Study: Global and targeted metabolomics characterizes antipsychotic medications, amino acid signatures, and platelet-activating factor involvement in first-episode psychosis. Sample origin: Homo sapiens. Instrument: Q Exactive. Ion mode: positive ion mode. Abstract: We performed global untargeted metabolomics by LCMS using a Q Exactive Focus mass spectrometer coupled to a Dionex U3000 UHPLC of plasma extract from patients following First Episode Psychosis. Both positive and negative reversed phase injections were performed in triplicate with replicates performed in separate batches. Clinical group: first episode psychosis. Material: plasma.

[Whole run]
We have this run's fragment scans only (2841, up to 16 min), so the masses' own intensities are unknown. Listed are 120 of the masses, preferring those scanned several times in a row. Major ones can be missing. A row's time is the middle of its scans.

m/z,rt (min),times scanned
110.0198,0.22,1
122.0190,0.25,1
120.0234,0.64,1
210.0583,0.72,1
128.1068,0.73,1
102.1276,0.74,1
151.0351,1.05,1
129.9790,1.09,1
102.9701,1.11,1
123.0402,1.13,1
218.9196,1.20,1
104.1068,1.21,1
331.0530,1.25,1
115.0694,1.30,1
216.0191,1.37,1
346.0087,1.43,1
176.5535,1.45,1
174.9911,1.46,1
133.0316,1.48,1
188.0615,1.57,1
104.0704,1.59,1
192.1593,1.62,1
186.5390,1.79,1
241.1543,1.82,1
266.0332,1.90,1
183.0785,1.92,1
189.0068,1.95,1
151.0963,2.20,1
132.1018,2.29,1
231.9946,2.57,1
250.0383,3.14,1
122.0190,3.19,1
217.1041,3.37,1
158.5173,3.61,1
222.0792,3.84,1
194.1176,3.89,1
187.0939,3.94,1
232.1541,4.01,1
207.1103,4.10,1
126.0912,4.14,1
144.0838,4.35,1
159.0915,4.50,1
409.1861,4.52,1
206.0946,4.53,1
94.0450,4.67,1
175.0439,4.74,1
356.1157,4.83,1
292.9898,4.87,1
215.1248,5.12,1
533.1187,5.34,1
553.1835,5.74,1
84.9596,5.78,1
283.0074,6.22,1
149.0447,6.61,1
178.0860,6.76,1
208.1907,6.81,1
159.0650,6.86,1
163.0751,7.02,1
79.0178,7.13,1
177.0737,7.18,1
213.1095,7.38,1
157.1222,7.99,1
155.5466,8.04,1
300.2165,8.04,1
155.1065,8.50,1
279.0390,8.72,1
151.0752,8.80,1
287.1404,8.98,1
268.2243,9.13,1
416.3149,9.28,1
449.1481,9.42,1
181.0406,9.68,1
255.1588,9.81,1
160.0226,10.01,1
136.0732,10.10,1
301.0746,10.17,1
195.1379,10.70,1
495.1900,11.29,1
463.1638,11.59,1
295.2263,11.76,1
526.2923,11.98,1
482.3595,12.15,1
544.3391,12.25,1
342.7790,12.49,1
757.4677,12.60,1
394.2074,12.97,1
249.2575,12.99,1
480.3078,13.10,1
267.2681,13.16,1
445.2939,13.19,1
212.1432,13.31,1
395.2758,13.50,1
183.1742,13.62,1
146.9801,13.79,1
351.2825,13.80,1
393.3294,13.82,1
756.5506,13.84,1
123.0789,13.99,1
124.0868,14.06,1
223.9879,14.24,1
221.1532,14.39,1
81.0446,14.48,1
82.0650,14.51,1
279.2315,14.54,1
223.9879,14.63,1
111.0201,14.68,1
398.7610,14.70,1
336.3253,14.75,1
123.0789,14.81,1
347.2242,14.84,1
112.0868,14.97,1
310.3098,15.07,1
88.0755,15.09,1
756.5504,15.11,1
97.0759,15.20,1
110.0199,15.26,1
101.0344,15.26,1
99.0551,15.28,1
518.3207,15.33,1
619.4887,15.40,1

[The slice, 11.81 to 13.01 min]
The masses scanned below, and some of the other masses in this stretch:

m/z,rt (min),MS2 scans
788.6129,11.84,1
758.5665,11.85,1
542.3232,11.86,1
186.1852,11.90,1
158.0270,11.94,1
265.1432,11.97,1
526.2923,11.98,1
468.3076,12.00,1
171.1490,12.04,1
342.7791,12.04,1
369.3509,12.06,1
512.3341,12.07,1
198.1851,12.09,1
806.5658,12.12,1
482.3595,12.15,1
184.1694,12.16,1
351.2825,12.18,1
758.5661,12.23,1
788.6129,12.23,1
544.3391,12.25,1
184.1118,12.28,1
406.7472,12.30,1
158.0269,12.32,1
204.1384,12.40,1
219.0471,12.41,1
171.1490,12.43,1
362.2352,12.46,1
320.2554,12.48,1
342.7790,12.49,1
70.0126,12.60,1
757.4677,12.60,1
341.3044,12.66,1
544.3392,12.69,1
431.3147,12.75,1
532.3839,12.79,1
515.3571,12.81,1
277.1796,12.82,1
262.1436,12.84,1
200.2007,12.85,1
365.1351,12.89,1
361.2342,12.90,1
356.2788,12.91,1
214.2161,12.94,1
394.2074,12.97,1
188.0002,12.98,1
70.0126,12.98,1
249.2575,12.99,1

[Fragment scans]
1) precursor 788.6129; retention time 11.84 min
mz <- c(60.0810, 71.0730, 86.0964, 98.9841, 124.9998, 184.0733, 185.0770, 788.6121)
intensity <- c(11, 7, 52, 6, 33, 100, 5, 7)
[M+H]+ of PC 36:1, C44H86NO8P (rule-based lipid annotation).
Peak assignments: 60.0810 = C3H10N+ | 86.0964 = C5H12N+ | 98.9841 = H4O4P+ | 124.9998 = C2H6O4P+ | 184.0733 = C5H15NO4P+ | 788.6121 = C44H87NO8P+ precursor

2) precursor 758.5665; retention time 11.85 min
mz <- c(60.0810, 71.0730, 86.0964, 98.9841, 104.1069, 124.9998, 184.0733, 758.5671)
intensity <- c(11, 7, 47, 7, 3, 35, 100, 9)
[M+H]+ of PC 34:2, C42H80NO8P (rule-based lipid annotation). Sum composition; the individual chains are not resolved.
Peak assignments: 60.0810 = C3H10N+ | 86.0964 = C5H12N+ | 98.9841 = H4O4P+ | 124.9998 = C2H6O4P+ | 184.0733 = C5H15NO4P+ | 758.5671 = C42H81NO8P+ precursor

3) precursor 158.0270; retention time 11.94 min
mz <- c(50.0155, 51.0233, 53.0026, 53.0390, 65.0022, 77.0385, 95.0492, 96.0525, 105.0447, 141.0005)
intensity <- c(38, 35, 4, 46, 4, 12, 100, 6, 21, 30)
Benzenesulfonamide, C6H7NO2S, [M+H]+, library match (level 2). SMILES NS(=O)(=O)c1ccccc1 Regioisomers cannot be ruled out by MS2.
Peak assignments: 50.0155 = C4H2+• | 51.0233 = C4H3+ | 53.0390 = C4H5+ | 65.0022 = C4HO+ (loss of C2H7NOS) | 77.0385 = C6H5+ phenyl | 95.0492 = C6H7O+ (loss of HNOS)

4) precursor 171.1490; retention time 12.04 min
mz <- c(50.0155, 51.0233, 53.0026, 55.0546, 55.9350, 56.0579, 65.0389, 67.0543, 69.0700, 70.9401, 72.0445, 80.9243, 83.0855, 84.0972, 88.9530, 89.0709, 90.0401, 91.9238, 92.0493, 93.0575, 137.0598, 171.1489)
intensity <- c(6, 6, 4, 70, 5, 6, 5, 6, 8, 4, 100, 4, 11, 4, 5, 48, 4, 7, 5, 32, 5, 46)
C9H19N2O+; most likely C9H18N2O as [M+H]+. No structure assigned.
Ranked candidates for C9H18N2O [M+H]+: 3-Cyclohexyl-1,1-dimethylurea, CN(C)C(=O)NC1CCCCC1: 0.40 | not listed: 0.60
Peak assignments: 51.0233 = C4H3+ | 53.0026 = C3HO+ | 55.0546 = C4H7+ | 65.0389 = C5H5+ | 67.0543 = C5H7+ | 69.0700 = C5H9+ | 72.0445 = C3H6NO+ (loss of C6H13N) | 83.0855 = C6H11+ (loss of C3H8N2O) | 89.0709 = C3H9N2O+ (loss of C6H10) | 92.0493 = C6H6N+ | 93.0575 = C6H7N+• | 171.1489 = C9H19N2O+ precursor

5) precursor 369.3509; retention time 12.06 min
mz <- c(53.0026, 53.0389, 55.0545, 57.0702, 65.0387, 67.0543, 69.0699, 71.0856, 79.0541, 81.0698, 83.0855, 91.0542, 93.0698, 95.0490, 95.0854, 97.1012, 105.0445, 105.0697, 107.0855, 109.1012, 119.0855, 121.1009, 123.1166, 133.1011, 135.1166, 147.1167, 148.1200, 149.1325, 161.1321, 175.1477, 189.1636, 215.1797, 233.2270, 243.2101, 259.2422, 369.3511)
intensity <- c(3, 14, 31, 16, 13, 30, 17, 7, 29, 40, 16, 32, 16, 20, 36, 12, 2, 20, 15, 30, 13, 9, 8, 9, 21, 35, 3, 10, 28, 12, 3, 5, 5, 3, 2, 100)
Ion formula C27H45+; adduct and structure open. Class: Steroids and steroid derivatives.
Peak assignments: 53.0389 = C4H5+ | 55.0545 = C4H7+ | 57.0702 = C4H9+ | 65.0387 = C5H5+ | 67.0543 = C5H7+ | 69.0699 = C5H9+ | 71.0856 = C5H11+ | 79.0541 = C6H7+ | 81.0698 = C6H9+ | 83.0855 = C6H11+ | 91.0542 = C7H7+ | 93.0698 = C7H9+ | 95.0854 = C7H11+ | 97.1012 = C7H13+ | 105.0697 = C8H9+ | 107.0855 = C8H11+ | 109.1012 = C8H13+ | 119.0855 = C9H11+ | 121.1009 = C9H13+ | 123.1166 = C9H15+ | 133.1011 = C10H13+ | 135.1166 = C10H15+ | 147.1167 = C11H15+ | 149.1325 = C11H17+ | 161.1321 = C12H17+ | 175.1477 = C13H19+ | 189.1636 = C14H21+ | 215.1797 = C16H23+ | 233.2270 = C17H29+ | 243.2101 = C18H27+ | 259.2422 = C19H31+ | 369.3511 = C27H45+ precursor

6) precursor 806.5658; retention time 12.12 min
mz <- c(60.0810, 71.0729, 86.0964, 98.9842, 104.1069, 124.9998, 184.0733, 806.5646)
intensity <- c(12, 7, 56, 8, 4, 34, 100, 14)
Level 3: PC 38:6 | C46H80NO8P | [M+H]+. Sum composition; the individual chains are not resolved.
Peak assignments: 60.0810 = C3H10N+ | 86.0964 = C5H12N+ | 98.9842 = H4O4P+ | 124.9998 = C2H6O4P+ | 184.0733 = C5H15NO4P+ | 806.5646 = C46H81NO8P+ precursor

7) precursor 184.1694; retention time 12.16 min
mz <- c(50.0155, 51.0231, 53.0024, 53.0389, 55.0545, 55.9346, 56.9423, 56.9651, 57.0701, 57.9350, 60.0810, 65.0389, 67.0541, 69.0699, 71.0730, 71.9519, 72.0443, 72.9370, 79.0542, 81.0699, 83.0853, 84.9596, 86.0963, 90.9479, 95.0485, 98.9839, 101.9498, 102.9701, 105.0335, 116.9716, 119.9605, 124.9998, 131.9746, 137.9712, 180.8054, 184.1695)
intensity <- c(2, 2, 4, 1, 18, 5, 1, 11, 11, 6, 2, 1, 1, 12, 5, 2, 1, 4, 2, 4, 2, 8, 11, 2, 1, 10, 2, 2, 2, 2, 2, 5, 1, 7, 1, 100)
Ion formula C11H22NO+; adduct and structure open.
Peak assignments: 50.0155 = C4H2+• | 51.0231 = C4H3+ | 53.0024 = C3HO+ | 53.0389 = C4H5+ | 55.0545 = C4H7+ | 57.0701 = C4H9+ | 60.0810 = C3H10N+ | 65.0389 = C5H5+ | 67.0541 = C5H7+ | 69.0699 = C5H9+ | 72.0443 = C3H6NO+ | 79.0542 = C6H7+ | 81.0699 = C6H9+ | 83.0853 = C6H11+ | 86.0963 = C5H12N+ (loss of C6H10O) | 95.0485 = C6H7O+ | 184.1695 = C11H22NO+ precursor

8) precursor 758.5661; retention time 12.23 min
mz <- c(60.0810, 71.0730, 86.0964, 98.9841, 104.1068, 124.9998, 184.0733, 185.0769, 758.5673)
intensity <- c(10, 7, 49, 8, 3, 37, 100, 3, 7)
phosphatidylcholine; PC 34:2; C42H80NO8P; [M+H]+.
Peak assignments: 60.0810 = C3H10N+ | 86.0964 = C5H12N+ | 98.9841 = H4O4P+ | 124.9998 = C2H6O4P+ | 184.0733 = C5H15NO4P+ | 758.5673 = C42H81NO8P+ precursor

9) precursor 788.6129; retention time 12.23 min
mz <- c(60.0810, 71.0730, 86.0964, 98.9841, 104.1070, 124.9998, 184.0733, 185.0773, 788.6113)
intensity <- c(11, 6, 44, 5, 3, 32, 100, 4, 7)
PC 36:1, C44H86NO8P, [M+H]+; phosphatidylcholine by its class-specific fragments. Sum composition; the individual chains are not resolved.
Peak assignments: 60.0810 = C3H10N+ | 86.0964 = C5H12N+ | 98.9841 = H4O4P+ | 124.9998 = C2H6O4P+ | 184.0733 = C5H15NO4P+ | 788.6113 = C44H87NO8P+ precursor

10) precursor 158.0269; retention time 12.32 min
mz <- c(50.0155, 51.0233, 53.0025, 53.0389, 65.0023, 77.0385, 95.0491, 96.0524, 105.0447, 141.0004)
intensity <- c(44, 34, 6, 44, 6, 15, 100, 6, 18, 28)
C6H7NO2S, seen as [M+H]+. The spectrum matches Benzenesulfonamide, NS(=O)(=O)c1ccccc1 (MSI level 2).
Peak assignments: 50.0155 = C4H2+• | 51.0233 = C4H3+ | 53.0389 = C4H5+ | 65.0023 = C4HO+ (loss of C2H7NOS) | 77.0385 = C6H5+ phenyl | 95.0491 = C6H7O+ (loss of HNOS)

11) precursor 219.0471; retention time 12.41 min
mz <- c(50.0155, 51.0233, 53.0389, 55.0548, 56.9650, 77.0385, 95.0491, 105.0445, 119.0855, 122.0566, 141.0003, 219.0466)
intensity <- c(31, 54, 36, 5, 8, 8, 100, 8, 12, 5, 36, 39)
[M+H]+ of C12H10O2S. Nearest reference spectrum Diphenylsulfone, c1ccccc1S(=O)(=O)c1ccccc1; the fit is partial, so an isomer is as likely.
Peak assignments: 50.0155 = C4H2+• | 51.0233 = C4H3+ | 53.0389 = C4H5+ | 77.0385 = C6H5+ | 95.0491 = C6H7O+ | 141.0003 = C6H5O2S+ (loss of C6H6) | 219.0466 = C12H11O2S+ precursor

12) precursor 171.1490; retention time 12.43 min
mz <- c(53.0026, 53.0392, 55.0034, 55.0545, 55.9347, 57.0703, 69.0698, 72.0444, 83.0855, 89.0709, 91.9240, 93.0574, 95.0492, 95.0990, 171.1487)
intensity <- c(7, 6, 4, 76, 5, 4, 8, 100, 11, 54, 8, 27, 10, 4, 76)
C9H19N2O+; most likely C9H18N2O as [M+H]+. No structure assigned.
Ranked candidates for C9H18N2O [M+H]+: 3-Cyclohexyl-1,1-dimethylurea, CN(C)C(=O)NC1CCCCC1: 0.29 | N,N,4,4,6-pentamethyl-5,6-dihydro-1,3-oxazin-2-amine, CC1CC(C)(C)N=C(N(C)C)O1: 0.03 | not listed: 0.68
Peak assignments: 53.0026 = C3HO+ | 53.0392 = C4H5+ | 55.0545 = C4H7+ | 57.0703 = C4H9+ | 69.0698 = C5H9+ | 72.0444 = C3H6NO+ (loss of C6H13N) | 83.0855 = C6H11+ (loss of C3H8N2O) | 89.0709 = C3H9N2O+ (loss of C6H10) | 93.0574 = C6H7N+• | 171.1487 = C9H19N2O+ precursor

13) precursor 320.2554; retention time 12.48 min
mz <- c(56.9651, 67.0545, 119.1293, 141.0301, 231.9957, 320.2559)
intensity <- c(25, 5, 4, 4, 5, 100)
Small ions: 119.1293 C4H15N4+, 67.0545 C5H7+. Formula: undetermined. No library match.

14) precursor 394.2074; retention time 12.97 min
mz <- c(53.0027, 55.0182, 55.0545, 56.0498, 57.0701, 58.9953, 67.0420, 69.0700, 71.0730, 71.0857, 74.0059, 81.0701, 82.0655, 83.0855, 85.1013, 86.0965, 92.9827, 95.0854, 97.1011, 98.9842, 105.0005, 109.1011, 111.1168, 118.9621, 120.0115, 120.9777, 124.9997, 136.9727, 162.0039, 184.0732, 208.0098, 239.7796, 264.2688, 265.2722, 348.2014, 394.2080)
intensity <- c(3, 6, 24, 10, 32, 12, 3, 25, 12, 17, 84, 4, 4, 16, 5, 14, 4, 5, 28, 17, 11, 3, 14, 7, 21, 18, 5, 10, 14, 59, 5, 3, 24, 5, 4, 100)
Small ions: 111.1168 C8H15+, 97.1011 C7H13+, 95.0854 C7H11+, 86.0965 C5H12N+, 85.1013 C6H13+, 83.0855 C6H11+, 81.0701 C6H9+, 71.0857 C5H11+, 69.0700 C5H9+, 57.0701 C4H9+, 56.0498 C3H6N+, 55.0545 C4H7+, 55.0182 C3H3O+. Tentative formulas, best first: C18H36NO4S2+ 0.31. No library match.

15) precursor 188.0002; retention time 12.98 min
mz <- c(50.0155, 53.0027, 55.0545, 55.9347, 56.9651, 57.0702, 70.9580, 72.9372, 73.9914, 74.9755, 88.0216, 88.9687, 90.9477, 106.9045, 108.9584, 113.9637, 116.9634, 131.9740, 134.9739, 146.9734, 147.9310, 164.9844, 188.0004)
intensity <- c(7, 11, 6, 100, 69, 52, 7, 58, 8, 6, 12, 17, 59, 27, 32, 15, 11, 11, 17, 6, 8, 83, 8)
Likely inorganic or metal-containing ion.

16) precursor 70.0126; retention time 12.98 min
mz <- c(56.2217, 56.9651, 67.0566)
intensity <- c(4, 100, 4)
Likely inorganic or metal-containing ion. This scan alone may not settle the call.

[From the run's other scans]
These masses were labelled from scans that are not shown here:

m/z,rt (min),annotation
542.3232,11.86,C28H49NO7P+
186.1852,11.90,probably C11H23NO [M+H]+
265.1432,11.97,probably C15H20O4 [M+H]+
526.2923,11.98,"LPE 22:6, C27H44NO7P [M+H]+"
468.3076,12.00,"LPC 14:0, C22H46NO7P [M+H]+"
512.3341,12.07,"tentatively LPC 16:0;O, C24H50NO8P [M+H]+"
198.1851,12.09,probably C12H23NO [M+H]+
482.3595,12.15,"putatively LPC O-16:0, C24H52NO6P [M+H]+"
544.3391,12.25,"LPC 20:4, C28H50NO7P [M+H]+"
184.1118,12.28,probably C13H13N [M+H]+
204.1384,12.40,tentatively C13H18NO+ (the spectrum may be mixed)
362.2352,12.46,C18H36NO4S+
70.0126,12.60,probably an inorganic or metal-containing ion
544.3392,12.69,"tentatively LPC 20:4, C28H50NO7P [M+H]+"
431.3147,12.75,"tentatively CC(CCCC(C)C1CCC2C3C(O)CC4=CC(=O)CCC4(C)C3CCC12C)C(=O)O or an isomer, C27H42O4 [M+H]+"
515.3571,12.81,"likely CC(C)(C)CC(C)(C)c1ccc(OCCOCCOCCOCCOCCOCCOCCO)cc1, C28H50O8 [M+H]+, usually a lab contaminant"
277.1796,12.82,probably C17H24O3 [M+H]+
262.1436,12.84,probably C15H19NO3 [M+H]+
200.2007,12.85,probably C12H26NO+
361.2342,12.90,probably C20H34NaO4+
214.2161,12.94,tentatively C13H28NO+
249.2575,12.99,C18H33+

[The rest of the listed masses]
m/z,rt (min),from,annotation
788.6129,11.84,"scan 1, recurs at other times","PC 36:1, C44H86NO8P [M+H]+ (perhaps background, or a peak's tail)"
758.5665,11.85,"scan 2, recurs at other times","PC 34:2, C42H80NO8P [M+H]+ (perhaps background, or a peak's tail)"
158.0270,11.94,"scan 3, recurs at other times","putatively Benzenesulfonamide, C6H7NO2S [M+H]+ (perhaps background, or a peak's tail)"
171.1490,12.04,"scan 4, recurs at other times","probably C9H18N2O [M+H]+ (perhaps background, or a peak's tail)"
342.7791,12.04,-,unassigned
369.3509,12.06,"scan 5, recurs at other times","C27H45+ (perhaps background, or a peak's tail)"
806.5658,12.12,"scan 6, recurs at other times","PC 38:6, C46H80NO8P [M+H]+ (perhaps background, or a peak's tail)"
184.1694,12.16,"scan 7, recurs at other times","C11H22NO+ (perhaps background, or a peak's tail)"
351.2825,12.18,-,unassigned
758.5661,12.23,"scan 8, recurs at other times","PC 34:2, C42H80NO8P [M+H]+ (perhaps background, or a peak's tail)"
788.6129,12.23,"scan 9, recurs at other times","PC 36:1, C44H86NO8P [M+H]+ (perhaps background, or a peak's tail)"
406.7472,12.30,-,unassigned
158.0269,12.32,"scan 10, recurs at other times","putatively Benzenesulfonamide, C6H7NO2S [M+H]+ (perhaps background, or a peak's tail)"
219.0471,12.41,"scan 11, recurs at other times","tentatively Diphenylsulfone or an isomer, C12H10O2S [M+H]+, usually a lab contaminant (perhaps background, or a peak's tail)"
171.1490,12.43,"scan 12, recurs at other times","probably C9H18N2O [M+H]+ (perhaps background, or a peak's tail)"
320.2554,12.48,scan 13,unassigned
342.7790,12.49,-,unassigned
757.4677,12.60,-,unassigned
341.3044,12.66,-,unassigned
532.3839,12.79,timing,"probably [M+NH4]+ of the molecule that gives 515.3571 (C28H50O8), usually a lab contaminant"
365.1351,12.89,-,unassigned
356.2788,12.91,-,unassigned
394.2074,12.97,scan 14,unassigned
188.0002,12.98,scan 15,probably an inorganic or metal-containing ion
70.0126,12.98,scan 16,probably an inorganic or metal-containing ion

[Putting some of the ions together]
- At 12.81 min, 2 masses probably come from one molecule, likely CC(C)(C)CC(C)(C)c1ccc(OCCOCCOCCOCCOCCOCCOCCO)cc1 (C28H50O8), usually a lab contaminant: 515.3571 [M+H]+ and 532.3839 [M+NH4]+.